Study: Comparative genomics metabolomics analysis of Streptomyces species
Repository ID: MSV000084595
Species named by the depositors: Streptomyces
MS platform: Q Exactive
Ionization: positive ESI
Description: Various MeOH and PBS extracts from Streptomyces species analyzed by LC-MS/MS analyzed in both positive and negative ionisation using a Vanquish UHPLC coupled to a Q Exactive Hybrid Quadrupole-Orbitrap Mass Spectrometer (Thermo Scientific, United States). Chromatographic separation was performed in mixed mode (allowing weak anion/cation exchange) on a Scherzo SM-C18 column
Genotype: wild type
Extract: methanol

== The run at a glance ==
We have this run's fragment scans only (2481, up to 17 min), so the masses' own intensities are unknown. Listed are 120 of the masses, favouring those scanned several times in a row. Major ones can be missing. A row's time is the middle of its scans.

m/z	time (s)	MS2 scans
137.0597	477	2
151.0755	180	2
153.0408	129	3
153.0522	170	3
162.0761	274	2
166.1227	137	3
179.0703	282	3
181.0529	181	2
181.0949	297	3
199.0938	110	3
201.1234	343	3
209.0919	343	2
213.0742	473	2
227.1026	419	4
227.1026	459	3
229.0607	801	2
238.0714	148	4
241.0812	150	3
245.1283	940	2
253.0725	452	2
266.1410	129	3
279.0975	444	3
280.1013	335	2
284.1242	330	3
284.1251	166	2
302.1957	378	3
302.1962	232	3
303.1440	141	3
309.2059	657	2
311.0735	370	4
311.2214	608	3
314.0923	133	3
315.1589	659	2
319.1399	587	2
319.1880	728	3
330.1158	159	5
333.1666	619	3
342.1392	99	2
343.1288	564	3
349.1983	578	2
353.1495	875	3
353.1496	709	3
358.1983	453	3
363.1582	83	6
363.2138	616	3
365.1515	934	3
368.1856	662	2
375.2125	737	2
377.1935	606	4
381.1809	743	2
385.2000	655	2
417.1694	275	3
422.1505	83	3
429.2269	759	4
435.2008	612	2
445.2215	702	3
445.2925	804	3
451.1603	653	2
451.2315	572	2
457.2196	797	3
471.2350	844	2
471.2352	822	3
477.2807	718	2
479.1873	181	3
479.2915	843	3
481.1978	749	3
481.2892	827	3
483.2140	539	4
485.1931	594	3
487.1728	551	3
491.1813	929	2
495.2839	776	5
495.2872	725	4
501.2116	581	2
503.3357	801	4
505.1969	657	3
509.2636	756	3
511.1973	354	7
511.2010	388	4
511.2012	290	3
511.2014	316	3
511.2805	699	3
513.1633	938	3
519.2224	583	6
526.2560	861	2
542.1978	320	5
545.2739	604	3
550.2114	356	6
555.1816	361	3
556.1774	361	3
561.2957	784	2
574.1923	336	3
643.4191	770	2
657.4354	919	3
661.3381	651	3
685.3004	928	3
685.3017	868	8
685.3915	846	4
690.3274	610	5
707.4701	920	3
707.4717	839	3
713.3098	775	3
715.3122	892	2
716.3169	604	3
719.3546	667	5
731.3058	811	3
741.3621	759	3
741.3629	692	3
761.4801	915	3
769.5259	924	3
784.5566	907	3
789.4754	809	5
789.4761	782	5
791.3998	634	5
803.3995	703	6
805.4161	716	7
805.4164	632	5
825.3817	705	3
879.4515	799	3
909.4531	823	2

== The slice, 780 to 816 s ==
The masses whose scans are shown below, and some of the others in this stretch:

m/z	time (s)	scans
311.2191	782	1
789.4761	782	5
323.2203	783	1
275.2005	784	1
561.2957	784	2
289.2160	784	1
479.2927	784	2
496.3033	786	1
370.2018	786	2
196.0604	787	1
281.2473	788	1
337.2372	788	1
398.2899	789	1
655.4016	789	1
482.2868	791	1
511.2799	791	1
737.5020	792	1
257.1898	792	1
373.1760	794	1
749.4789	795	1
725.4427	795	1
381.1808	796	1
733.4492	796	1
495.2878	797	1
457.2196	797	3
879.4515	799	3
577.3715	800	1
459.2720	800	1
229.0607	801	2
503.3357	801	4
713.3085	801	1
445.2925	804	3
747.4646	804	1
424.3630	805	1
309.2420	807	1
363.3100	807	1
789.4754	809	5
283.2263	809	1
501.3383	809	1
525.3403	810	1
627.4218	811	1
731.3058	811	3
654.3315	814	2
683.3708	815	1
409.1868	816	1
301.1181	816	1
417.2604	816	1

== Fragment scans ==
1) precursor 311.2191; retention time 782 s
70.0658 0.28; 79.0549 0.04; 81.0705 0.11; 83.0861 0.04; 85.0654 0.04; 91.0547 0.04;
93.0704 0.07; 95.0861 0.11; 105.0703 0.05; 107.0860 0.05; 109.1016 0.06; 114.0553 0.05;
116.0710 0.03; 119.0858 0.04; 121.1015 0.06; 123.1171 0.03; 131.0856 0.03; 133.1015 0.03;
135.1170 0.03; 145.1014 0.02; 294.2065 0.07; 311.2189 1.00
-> By mass alone: 109.1016 C8H13+, 107.0860 C8H11+, 105.0703 C8H9+, 95.0861 C7H11+, 93.0704 C7H9+, 91.0547 C7H7+, 83.0861 C6H11+. Formula: undetermined. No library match.

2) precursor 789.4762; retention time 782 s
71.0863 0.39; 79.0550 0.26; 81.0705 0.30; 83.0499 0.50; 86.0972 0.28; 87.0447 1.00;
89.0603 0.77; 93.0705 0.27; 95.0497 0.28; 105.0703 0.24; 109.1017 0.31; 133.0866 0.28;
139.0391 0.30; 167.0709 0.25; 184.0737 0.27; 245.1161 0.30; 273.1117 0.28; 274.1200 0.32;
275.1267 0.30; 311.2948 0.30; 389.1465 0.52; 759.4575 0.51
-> By mass alone: 167.0709 C9H11O3+, 139.0391 C7H7O3+, 133.0866 C6H13O3+, 109.1017 C8H13+, 105.0703 C8H9+, 95.0497 C6H7O+, 93.0705 C7H9+. Formula: undetermined. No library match.

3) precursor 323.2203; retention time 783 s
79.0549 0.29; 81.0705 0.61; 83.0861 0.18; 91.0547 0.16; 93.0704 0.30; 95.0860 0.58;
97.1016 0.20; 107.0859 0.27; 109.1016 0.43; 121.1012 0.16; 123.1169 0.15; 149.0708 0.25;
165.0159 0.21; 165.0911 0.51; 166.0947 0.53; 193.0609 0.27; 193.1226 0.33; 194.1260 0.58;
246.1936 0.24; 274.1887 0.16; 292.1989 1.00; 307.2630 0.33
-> By mass alone: 123.1169 C9H15+, 121.1012 C9H13+, 109.1016 C8H13+, 107.0859 C8H11+, 97.1016 C7H13+, 95.0860 C7H11+, 93.0704 C7H9+, 91.0547 C7H7+, 83.0861 C6H11+. Formula: undetermined. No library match.

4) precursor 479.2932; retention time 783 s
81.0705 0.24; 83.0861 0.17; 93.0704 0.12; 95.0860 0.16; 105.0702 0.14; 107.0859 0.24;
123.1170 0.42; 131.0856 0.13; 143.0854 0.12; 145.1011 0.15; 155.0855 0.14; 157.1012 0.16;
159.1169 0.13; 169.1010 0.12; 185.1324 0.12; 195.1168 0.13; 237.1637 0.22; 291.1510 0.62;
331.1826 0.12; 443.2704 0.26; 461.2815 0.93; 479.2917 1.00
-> By mass alone: 169.1010 C13H13+, 159.1169 C12H15+, 157.1012 C12H13+, 155.0855 C12H11+, 145.1011 C11H13+, 143.0854 C11H11+, 131.0856 C10H11+, 123.1170 C9H15+, 107.0859 C8H11+, 105.0702 C8H9+, 95.0860 C7H11+, 93.0704 C7H9+, 83.0861 C6H11+. Formula: undetermined. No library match.

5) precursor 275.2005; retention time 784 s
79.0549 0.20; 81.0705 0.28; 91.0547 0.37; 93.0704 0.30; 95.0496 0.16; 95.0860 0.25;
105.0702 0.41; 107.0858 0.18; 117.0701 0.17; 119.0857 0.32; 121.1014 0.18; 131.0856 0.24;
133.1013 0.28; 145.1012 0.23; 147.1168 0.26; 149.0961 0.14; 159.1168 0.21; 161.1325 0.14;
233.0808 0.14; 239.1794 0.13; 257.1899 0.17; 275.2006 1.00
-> Composition C18H27O2+; not identified further. Confidence 1.00. Class: Fatty Acyls.
Peak formulas, by exact mass: m/z 79.0549 C6H7+ | m/z 81.0705 C6H9+ | m/z 91.0547 C7H7+ | m/z 93.0704 C7H9+ | m/z 95.0496 C6H7O+ | m/z 95.0860 C7H11+ | m/z 105.0702 C8H9+ | m/z 107.0858 C8H11+ | m/z 117.0701 C9H9+ | m/z 119.0857 C9H11+ | m/z 121.1014 C9H13+ | m/z 131.0856 C10H11+ | m/z 133.1013 C10H13+ | m/z 145.1012 C11H13+ | m/z 147.1168 C11H15+ | m/z 149.0961 C10H13O+ | m/z 159.1168 C12H15+ | m/z 161.1325 C12H17+ | m/z 239.1794 C18H23+ | m/z 257.1899 C18H25O+ | m/z 275.2006 C18H27O2+ (precursor)

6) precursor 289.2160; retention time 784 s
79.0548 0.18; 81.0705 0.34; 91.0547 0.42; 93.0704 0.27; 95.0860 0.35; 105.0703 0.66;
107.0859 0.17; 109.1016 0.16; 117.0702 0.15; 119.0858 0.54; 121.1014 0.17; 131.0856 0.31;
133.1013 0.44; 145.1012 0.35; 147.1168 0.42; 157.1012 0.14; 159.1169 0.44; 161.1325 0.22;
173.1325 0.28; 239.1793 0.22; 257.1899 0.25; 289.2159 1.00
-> Composition C19H29O2+; not identified further. Confidence 1.00.
Peak formulas, by exact mass: m/z 79.0548 C6H7+ | m/z 81.0705 C6H9+ | m/z 91.0547 C7H7+ | m/z 93.0704 C7H9+ | m/z 95.0860 C7H11+ | m/z 105.0703 C8H9+ | m/z 107.0859 C8H11+ | m/z 109.1016 C8H13+ | m/z 117.0702 C9H9+ | m/z 119.0858 C9H11+ | m/z 121.1014 C9H13+ | m/z 131.0856 C10H11+ | m/z 133.1013 C10H13+ | m/z 145.1012 C11H13+ | m/z 147.1168 C11H15+ | m/z 157.1012 C12H13+ | m/z 159.1169 C12H15+ | m/z 161.1325 C12H17+ | m/z 173.1325 C13H17+ | m/z 239.1793 C18H23+ | m/z 257.1899 C18H25O+ | m/z 289.2159 C19H29O2+ (precursor)

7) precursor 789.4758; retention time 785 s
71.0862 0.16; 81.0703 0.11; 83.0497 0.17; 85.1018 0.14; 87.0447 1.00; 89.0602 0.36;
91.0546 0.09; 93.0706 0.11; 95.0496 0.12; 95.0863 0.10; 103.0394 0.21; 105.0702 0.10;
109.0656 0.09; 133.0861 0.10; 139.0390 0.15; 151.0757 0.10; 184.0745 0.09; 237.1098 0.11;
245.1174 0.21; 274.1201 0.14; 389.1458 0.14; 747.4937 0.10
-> Ion formula probably C42H70NaO12+. Confidence 0.58.
Ranked candidates for C42H70O12 [M+Na]+: 0.14 CCOCC(=O)OC1CCC(C)(OC(C)OCC)C(OC(C)=O)C=CC(C)C(C(C)=CC=CC(C)CC2OC2C(C)C(CC)OC(C)OCC)OC(=O)C1 | 0.10 CCOCCOC(CC)C(C)C1OC1CC(C)C=CC=C(C)C1OC(=O)CC(OC(=O)COCC)CCC(C)(OCCOCC)C(OC(C)=O)C=CC1C | 0.76 none of these
Peak formulas, by exact mass: m/z 71.0862 C5H11+ | m/z 81.0703 C6H9+ | m/z 83.0497 C5H7O+ | m/z 85.1018 C6H13+ | m/z 87.0447 C4H7O2+ | m/z 91.0546 C7H7+ | m/z 93.0706 C7H9+ | m/z 95.0496 C6H7O+ | m/z 95.0863 C7H11+ | m/z 103.0394 C4H7O3+ | m/z 105.0702 C8H9+ | m/z 109.0656 C7H9O+ | m/z 139.0390 C7H7O3+ | m/z 151.0757 C9H11O2+ | m/z 237.1098 C11H18NaO4+ | m/z 245.1174 C15H17O3+ | m/z 274.1201 C16H18O4+• | m/z 389.1458 C17H25O10+

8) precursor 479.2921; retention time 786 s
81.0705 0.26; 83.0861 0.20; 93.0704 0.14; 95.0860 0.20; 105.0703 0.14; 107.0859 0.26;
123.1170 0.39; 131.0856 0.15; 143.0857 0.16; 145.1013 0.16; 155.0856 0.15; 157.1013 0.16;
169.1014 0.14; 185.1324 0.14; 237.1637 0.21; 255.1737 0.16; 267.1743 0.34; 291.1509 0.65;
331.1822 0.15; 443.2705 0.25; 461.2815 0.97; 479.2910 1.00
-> Mass differences fit H2O to 461.2815. Tentative formulas, best first: C27H44O5P+, score 0.66. If C27H44O5P+: assigned ions: 461.2815 C27H42O4P+, 443.2705 C27H40O3P+, 267.1743 C19H23O+, 237.1637 C18H21+, 185.1324 C14H17+, 169.1014 C13H13+, 157.1013 C12H13+, 155.0856 C12H11+, 145.1013 C11H13+, 143.0857 C11H11+, 131.0856 C10H11+, 123.1170 C9H15+, 107.0859 C8H11+, 105.0703 C8H9+, 95.0860 C7H11+, 93.0704 C7H9+, 83.0861 C6H11+, 81.0705 C6H9+. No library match.

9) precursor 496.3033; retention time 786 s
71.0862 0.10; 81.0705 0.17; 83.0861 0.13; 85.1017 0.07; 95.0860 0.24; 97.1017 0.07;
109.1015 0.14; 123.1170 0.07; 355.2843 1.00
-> Composition C23H47NO8P+; not identified further. Confidence 1.00. Class: Glycerophospholipids.
Peak formulas, by exact mass: m/z 71.0862 C5H11+ | m/z 81.0705 C6H9+ | m/z 83.0861 C6H11+ | m/z 85.1017 C6H13+ | m/z 95.0860 C7H11+ | m/z 97.1017 C7H13+ | m/z 109.1015 C8H13+ | m/z 123.1170 C9H15+ | m/z 355.2843 C21H39O4+

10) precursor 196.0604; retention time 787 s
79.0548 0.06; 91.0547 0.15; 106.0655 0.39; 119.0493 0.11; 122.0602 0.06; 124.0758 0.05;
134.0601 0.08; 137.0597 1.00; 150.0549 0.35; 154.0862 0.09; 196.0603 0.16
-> Composition C9H10NO4+; not identified further. Confidence 1.00.
Peak formulas, by exact mass: m/z 79.0548 C6H7+ | m/z 91.0547 C7H7+ | m/z 106.0655 C7H8N+ | m/z 119.0493 C8H7O+ | m/z 122.0602 C7H8NO+ | m/z 124.0758 C7H10NO+ | m/z 134.0601 C8H8NO+ | m/z 137.0597 C8H9O2+ | m/z 150.0549 C8H8NO2+ | m/z 196.0603 C9H10NO4+ (precursor)

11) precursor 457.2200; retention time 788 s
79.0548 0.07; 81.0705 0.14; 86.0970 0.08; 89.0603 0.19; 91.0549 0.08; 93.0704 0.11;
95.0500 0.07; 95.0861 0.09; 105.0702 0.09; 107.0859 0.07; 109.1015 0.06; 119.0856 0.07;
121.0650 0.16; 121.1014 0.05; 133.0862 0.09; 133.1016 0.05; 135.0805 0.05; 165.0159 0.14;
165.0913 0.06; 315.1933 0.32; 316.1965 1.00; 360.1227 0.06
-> C24H34NaO7+; most likely C24H34O7 as [M+Na]+. No structure assigned. Confidence 0.92.
Peak formulas, by exact mass: m/z 79.0548 C6H7+ | m/z 81.0705 C6H9+ | m/z 91.0549 C7H7+ | m/z 93.0704 C7H9+ | m/z 95.0500 C6H7O+ | m/z 95.0861 C7H11+ | m/z 105.0702 C8H9+ | m/z 107.0859 C8H11+ | m/z 109.1015 C8H13+ | m/z 119.0856 C9H11+ | m/z 121.0650 C8H9O+ | m/z 121.1014 C9H13+ | m/z 133.1016 C10H13+ | m/z 135.0805 C9H11O+ | m/z 165.0159 C6H6NaO4+ | m/z 165.0913 C10H13O2+ | m/z 315.1933 C18H28NaO3+

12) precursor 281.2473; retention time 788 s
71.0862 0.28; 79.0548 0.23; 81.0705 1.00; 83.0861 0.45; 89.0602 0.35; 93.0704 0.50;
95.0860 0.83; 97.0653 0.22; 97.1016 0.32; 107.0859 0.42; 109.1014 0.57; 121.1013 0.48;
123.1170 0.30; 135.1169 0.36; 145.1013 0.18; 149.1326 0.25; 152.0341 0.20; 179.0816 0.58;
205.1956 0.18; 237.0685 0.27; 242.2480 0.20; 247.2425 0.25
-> Composition C18H33O2+; not identified further. Confidence 1.00.
Peak formulas, by exact mass: m/z 71.0862 C5H11+ | m/z 79.0548 C6H7+ | m/z 81.0705 C6H9+ | m/z 83.0861 C6H11+ | m/z 93.0704 C7H9+ | m/z 95.0860 C7H11+ | m/z 97.0653 C6H9O+ | m/z 97.1016 C7H13+ | m/z 107.0859 C8H11+ | m/z 109.1014 C8H13+ | m/z 121.1013 C9H13+ | m/z 123.1170 C9H15+ | m/z 135.1169 C10H15+ | m/z 145.1013 C11H13+ | m/z 149.1326 C11H17+ | m/z 205.1956 C15H25+

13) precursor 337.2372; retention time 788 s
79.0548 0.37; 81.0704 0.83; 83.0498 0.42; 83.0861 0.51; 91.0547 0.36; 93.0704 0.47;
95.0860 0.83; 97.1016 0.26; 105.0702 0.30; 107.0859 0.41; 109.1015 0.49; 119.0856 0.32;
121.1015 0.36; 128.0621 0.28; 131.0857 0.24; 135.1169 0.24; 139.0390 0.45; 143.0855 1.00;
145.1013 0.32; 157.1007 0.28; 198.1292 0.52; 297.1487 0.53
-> C20H33O4+; most likely C20H32O4 as [M+H]+. No structure assigned. Confidence 0.85.
Peak formulas, by exact mass: m/z 79.0548 C6H7+ | m/z 81.0704 C6H9+ | m/z 83.0498 C5H7O+ | m/z 83.0861 C6H11+ | m/z 91.0547 C7H7+ | m/z 93.0704 C7H9+ | m/z 95.0860 C7H11+ | m/z 97.1016 C7H13+ | m/z 105.0702 C8H9+ | m/z 107.0859 C8H11+ | m/z 109.1015 C8H13+ | m/z 119.0856 C9H11+ | m/z 121.1015 C9H13+ | m/z 128.0621 C10H8+• | m/z 131.0857 C10H11+ | m/z 135.1169 C10H15+ | m/z 139.0390 C7H7O3+ | m/z 143.0855 C11H11+ | m/z 145.1013 C11H13+ | m/z 157.1007 C12H13+

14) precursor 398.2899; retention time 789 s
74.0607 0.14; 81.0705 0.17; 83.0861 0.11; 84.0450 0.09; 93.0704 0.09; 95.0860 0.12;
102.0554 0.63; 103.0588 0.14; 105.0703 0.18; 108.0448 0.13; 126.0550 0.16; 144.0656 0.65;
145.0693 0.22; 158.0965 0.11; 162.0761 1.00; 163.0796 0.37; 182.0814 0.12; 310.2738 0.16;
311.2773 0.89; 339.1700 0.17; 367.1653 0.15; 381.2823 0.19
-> C22H40NO5+; most likely C22H39NO5 as [M+H]+. No structure assigned. Confidence 0.76.
Peak formulas, by exact mass: m/z 74.0607 C3H8NO+ | m/z 81.0705 C6H9+ | m/z 83.0861 C6H11+ | m/z 84.0450 C4H6NO+ | m/z 93.0704 C7H9+ | m/z 95.0860 C7H11+ | m/z 102.0554 C4H8NO2+ | m/z 105.0703 C8H9+ | m/z 108.0448 C6H6NO+ | m/z 126.0550 C6H8NO2+ | m/z 144.0656 C6H10NO3+ | m/z 158.0965 C11H12N+ | m/z 162.0761 C6H12NO4+ | m/z 182.0814 C9H12NO3+ | m/z 310.2738 C19H36NO2+

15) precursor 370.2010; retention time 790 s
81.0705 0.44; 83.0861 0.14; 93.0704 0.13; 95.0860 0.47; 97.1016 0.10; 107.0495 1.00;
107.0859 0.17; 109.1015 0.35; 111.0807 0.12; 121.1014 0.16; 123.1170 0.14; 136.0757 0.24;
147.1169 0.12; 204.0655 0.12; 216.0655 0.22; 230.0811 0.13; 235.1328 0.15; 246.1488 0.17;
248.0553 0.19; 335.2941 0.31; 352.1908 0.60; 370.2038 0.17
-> Composition C22H28NO4+; not identified further. Confidence 1.00.
Peak formulas, by exact mass: m/z 81.0705 C6H9+ | m/z 83.0861 C6H11+ | m/z 93.0704 C7H9+ | m/z 95.0860 C7H11+ | m/z 97.1016 C7H13+ | m/z 107.0495 C7H7O+ | m/z 107.0859 C8H11+ | m/z 109.1015 C8H13+ | m/z 111.0807 C7H11O+ | m/z 121.1014 C9H13+ | m/z 123.1170 C9H15+ | m/z 136.0757 C8H10NO+ | m/z 147.1169 C11H15+ | m/z 204.0655 C11H10NO3+ | m/z 216.0655 C12H10NO3+ | m/z 230.0811 C13H12NO3+ | m/z 235.1328 C14H19O3+ | m/z 246.1488 C15H20NO2+ | m/z 352.1908 C22H26NO3+ | m/z 370.2038 C22H28NO4+ (precursor)

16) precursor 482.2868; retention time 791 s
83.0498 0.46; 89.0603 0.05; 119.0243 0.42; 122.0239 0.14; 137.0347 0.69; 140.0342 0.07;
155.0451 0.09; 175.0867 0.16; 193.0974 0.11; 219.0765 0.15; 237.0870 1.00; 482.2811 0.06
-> By mass alone: 155.0451 C6H7N2O3+, 140.0342 C6H6NO3+, 83.0498 C5H7O+. Formula: undetermined. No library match.

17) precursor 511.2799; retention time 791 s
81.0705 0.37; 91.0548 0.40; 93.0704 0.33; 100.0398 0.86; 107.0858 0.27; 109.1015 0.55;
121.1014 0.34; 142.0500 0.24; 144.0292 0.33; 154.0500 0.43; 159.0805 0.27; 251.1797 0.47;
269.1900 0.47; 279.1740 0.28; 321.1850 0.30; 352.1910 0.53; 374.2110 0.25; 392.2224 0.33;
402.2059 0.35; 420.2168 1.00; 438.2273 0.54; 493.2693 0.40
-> C29H39N2O6+; most likely C29H38N2O6 as [M+H]+. No structure assigned. Confidence 0.98.
Ranked candidates for C29H38N2O6 [M+H]+: 0.10 Maltophilin, CCC1CC2CC3C4CC=CC(=O)NCCC(O)C5NC(=O)C(=C(O)C=CC4CC(=O)C3C2C1C)C5=O | 0.90 none of these
Peak formulas, by exact mass: m/z 81.0705 C6H9+ | m/z 91.0548 C7H7+ | m/z 93.0704 C7H9+ | m/z 100.0398 C4H6NO2+ | m/z 107.0858 C8H11+ | m/z 109.1015 C8H13+ | m/z 121.1014 C9H13+ | m/z 142.0500 C6H8NO3+ | m/z 144.0292 C5H6NO4+ | m/z 154.0500 C7H8NO3+ | m/z 159.0805 C11H11O+ | m/z 251.1797 C19H23+ | m/z 269.1900 C19H25O+ | m/z 279.1740 C20H23O+ | m/z 321.1850 C22H25O2+ | m/z 352.1910 C22H26NO3+ | m/z 374.2110 C25H28NO2+ | m/z 392.2224 C25H30NO3+ | m/z 402.2059 C26H28NO3+ | m/z 420.2168 C26H30NO4+ | m/z 438.2273 C26H32NO5+ | m/z 493.2693 C29H37N2O5+

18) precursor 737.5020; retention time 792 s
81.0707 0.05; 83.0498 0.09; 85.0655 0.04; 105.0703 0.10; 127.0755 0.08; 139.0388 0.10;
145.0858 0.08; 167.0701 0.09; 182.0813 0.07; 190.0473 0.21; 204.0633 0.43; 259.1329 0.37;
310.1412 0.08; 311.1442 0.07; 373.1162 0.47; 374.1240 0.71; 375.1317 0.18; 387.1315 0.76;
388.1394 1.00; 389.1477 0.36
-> Composition C36H74NaO13+; not identified further. This ion alone may not settle the call.

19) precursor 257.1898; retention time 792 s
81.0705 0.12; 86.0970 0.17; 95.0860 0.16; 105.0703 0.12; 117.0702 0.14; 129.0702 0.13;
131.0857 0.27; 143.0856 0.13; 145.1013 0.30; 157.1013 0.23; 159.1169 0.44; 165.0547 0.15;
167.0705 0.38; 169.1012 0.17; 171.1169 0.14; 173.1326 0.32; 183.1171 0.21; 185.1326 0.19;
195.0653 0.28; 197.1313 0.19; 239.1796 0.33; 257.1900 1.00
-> Mass differences fit H2O to 239.1796. By mass alone: 173.1326 C13H17+, 171.1169 C13H15+, 169.1012 C13H13+, 159.1169 C12H15+, 157.1013 C12H13+, 145.1013 C11H13+, 143.0856 C11H11+, 131.0857 C10H11+, 129.0702 C10H9+, 117.0702 C9H9+, 105.0703 C8H9+, 95.0860 C7H11+. Formula: undetermined. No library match.

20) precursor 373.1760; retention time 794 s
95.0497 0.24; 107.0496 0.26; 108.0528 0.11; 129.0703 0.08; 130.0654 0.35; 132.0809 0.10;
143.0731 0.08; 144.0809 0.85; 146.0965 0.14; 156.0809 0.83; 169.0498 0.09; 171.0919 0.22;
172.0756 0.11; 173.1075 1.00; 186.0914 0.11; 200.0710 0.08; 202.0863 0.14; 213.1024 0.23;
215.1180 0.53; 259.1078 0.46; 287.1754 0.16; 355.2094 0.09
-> C20H25N2O5+; most likely C20H24N2O5 as [M+H]+. No structure assigned. Confidence 0.82.
Peak formulas, by exact mass: m/z 95.0497 C6H7O+ | m/z 107.0496 C7H7O+ | m/z 129.0703 C10H9+ | m/z 130.0654 C9H8N+ | m/z 132.0809 C9H10N+ | m/z 144.0809 C10H10N+ | m/z 146.0965 C10H12N+ | m/z 156.0809 C11H10N+ | m/z 169.0498 C8H9O4+ | m/z 171.0919 C11H11N2+ | m/z 172.0756 C11H10NO+ | m/z 173.1075 C11H13N2+ | m/z 186.0914 C12H12NO+ | m/z 200.0710 C12H10NO2+ | m/z 202.0863 C12H12NO2+ | m/z 213.1024 C13H13N2O+ | m/z 215.1180 C13H15N2O+ | m/z 259.1078 C14H15N2O3+ | m/z 287.1754 C17H23N2O2+

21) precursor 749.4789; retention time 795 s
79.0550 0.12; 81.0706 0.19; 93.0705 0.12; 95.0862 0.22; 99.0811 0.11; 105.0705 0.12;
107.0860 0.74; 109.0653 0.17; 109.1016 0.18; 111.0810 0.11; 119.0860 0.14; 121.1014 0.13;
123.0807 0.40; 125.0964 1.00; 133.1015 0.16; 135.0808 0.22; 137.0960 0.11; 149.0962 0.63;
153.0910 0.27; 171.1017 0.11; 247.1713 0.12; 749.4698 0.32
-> By mass alone: 171.1017 C9H15O3+, 149.0962 C10H13O+, 137.0960 C9H13O+, 135.0808 C9H11O+, 133.1015 C10H13+, 125.0964 C8H13O+, 123.0807 C8H11O+, 121.1014 C9H13+, 119.0860 C9H11+, 111.0810 C7H11O+, 109.1016 C8H13+, 109.0653 C7H9O+, 107.0860 C8H11+, 105.0705 C8H9+, 95.0862 C7H11+. Tentative formulas, best first: C37H69N2O13+, score 0.21; C49H65O6+, score 0.15. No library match.

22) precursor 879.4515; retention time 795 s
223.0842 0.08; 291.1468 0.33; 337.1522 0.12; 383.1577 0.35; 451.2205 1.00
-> Ion formula probably C48H64N4NaO10+. Confidence 0.51.
Peak formulas, by exact mass: m/z 223.0842 C12H12N2NaO+ | m/z 291.1468 C17H20N2NaO+

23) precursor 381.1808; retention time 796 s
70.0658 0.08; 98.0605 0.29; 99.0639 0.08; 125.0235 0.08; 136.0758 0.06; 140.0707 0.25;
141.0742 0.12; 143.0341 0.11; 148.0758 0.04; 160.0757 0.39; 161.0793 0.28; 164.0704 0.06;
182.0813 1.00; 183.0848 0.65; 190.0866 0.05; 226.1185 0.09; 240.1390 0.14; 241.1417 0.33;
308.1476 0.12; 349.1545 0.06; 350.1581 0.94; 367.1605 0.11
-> Ion formula probably C22H25N2O4+.

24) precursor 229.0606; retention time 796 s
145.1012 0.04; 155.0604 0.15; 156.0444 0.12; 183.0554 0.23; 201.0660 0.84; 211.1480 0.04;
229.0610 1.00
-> C12H9N2O3+; most likely C12H8N2O3 as [M+H]+. No structure assigned. Confidence 0.96.
Ranked candidates for C12H8N2O3 [M+H]+: 0.15 1-hydroxy-9H-pyrido[3,4-b]indole-3-carboxylic acid, O=C(O)c1cc2c([nH]c3ccccc32)c(O)n1 | 0.03 4-oxo-1,5-dihydropyrido[3,2-b]indole-2-carboxylic acid, O=C(O)c1cc(=O)c2[nH]c3ccccc3c2[nH]1 | 0.82 none of these
Peak formulas, by exact mass: m/z 155.0604 C10H7N2+ | m/z 156.0444 C10H6NO+ | m/z 183.0554 C11H7N2O+ | m/z 201.0660 C11H9N2O2+ | m/z 229.0610 C12H9N2O3+ (precursor)

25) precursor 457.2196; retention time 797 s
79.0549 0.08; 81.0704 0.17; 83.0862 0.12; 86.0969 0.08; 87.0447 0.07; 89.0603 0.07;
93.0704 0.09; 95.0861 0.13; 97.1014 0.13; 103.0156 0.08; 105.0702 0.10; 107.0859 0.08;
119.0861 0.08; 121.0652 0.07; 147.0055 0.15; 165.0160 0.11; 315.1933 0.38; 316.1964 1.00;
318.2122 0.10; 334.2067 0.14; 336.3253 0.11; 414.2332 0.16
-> C24H34NaO7+; most likely C24H34O7 as [M+Na]+. No structure assigned. Much of the strong signal is not assigned to this ion.

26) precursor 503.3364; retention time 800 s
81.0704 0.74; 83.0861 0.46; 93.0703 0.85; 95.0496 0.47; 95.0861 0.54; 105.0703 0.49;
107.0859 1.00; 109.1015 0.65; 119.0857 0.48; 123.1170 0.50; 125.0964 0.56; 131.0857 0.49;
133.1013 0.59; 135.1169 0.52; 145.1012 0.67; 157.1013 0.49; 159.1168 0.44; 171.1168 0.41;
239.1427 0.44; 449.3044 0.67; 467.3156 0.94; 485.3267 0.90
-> Composition C30H47O6+; not identified further. Confidence 0.99.
Peak formulas, by exact mass: m/z 81.0704 C6H9+ | m/z 83.0861 C6H11+ | m/z 93.0703 C7H9+ | m/z 95.0496 C6H7O+ | m/z 95.0861 C7H11+ | m/z 105.0703 C8H9+ | m/z 107.0859 C8H11+ | m/z 109.1015 C8H13+ | m/z 119.0857 C9H11+ | m/z 123.1170 C9H15+ | m/z 125.0964 C8H13O+ | m/z 131.0857 C10H11+ | m/z 133.1013 C10H13+ | m/z 135.1169 C10H15+ | m/z 145.1012 C11H13+ | m/z 157.1013 C12H13+ | m/z 159.1168 C12H15+ | m/z 171.1168 C13H15+ | m/z 239.1427 C17H19O+ | m/z 467.3156 C30H43O4+ | m/z 485.3267 C30H45O5+

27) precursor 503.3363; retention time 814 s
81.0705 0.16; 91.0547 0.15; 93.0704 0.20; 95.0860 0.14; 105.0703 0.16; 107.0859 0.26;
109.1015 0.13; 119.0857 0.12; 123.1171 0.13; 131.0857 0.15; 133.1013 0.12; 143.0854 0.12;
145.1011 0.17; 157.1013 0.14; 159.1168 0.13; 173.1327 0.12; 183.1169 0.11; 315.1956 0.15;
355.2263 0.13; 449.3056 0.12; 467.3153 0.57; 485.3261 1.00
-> Composition C30H47O6+; not identified further. Confidence 0.99.
Peak formulas, by exact mass: m/z 81.0705 C6H9+ | m/z 91.0547 C7H7+ | m/z 93.0704 C7H9+ | m/z 95.0860 C7H11+ | m/z 105.0703 C8H9+ | m/z 107.0859 C8H11+ | m/z 109.1015 C8H13+ | m/z 119.0857 C9H11+ | m/z 123.1171 C9H15+ | m/z 131.0857 C10H11+ | m/z 133.1013 C10H13+ | m/z 143.0854 C11H11+ | m/z 145.1011 C11H13+ | m/z 157.1013 C12H13+ | m/z 159.1168 C12H15+ | m/z 173.1327 C13H17+ | m/z 183.1169 C14H15+ | m/z 315.1956 C20H27O3+ | m/z 355.2263 C23H31O3+ | m/z 449.3056 C30H41O3+ | m/z 467.3153 C30H43O4+ | m/z 485.3261 C30H45O5+

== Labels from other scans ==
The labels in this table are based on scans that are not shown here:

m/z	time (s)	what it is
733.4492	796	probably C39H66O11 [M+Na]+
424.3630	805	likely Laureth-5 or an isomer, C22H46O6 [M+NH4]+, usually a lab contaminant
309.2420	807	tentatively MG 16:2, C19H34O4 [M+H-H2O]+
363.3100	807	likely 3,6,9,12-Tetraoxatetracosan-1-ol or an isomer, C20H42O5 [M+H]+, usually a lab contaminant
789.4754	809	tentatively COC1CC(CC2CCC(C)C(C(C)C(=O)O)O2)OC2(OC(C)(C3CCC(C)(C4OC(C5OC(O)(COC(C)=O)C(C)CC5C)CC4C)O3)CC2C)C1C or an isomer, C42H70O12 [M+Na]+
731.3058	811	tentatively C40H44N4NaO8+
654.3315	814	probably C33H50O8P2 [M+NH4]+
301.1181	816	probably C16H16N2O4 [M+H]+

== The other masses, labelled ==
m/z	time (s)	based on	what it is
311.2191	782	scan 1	unlabelled
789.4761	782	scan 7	tentatively C42H70NaO12+
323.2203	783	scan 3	unlabelled
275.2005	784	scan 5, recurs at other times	C18H27O2+ (perhaps background, or a peak's tail)
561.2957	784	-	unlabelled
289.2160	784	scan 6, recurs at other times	C19H29O2+ (perhaps background, or a peak's tail)
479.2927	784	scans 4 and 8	unlabelled
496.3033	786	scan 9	C23H47NO8P+
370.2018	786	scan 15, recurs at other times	C22H28NO4+ (perhaps background, or a peak's tail)
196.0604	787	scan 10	C9H10NO4+
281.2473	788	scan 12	C18H33O2+
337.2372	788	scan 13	probably C20H32O4 [M+H]+
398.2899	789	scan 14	probably C22H39NO5 [M+H]+
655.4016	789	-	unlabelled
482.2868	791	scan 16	unlabelled
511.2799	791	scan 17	probably C29H38N2O6 [M+H]+
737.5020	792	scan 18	probably C36H74NaO13+
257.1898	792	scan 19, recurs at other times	unlabelled (perhaps background, or a peak's tail)
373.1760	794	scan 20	probably C20H24N2O5 [M+H]+
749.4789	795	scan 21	unlabelled
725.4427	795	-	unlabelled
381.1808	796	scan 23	tentatively C22H25N2O4+
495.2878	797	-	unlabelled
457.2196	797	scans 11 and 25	probably C24H34O7 [M+Na]+
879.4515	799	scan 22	tentatively C48H64N4NaO10+
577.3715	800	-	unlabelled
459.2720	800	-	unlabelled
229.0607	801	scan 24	probably C12H8N2O3 [M+H]+
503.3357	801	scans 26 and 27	C30H47O6+
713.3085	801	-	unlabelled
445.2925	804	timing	probably [M+K]+ of the molecule that gives 424.3630 (likely Laureth-5 or an isomer), usually a lab contaminant
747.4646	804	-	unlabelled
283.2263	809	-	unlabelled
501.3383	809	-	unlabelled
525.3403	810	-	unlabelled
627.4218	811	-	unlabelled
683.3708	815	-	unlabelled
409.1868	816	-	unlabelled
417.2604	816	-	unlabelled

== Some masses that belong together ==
- At 805 s, 2 masses probably come from one molecule, likely Laureth-5 or an isomer (C22H46O6), usually a lab contaminant: 424.3630 [M+NH4]+ and 445.2925 [M+K]+.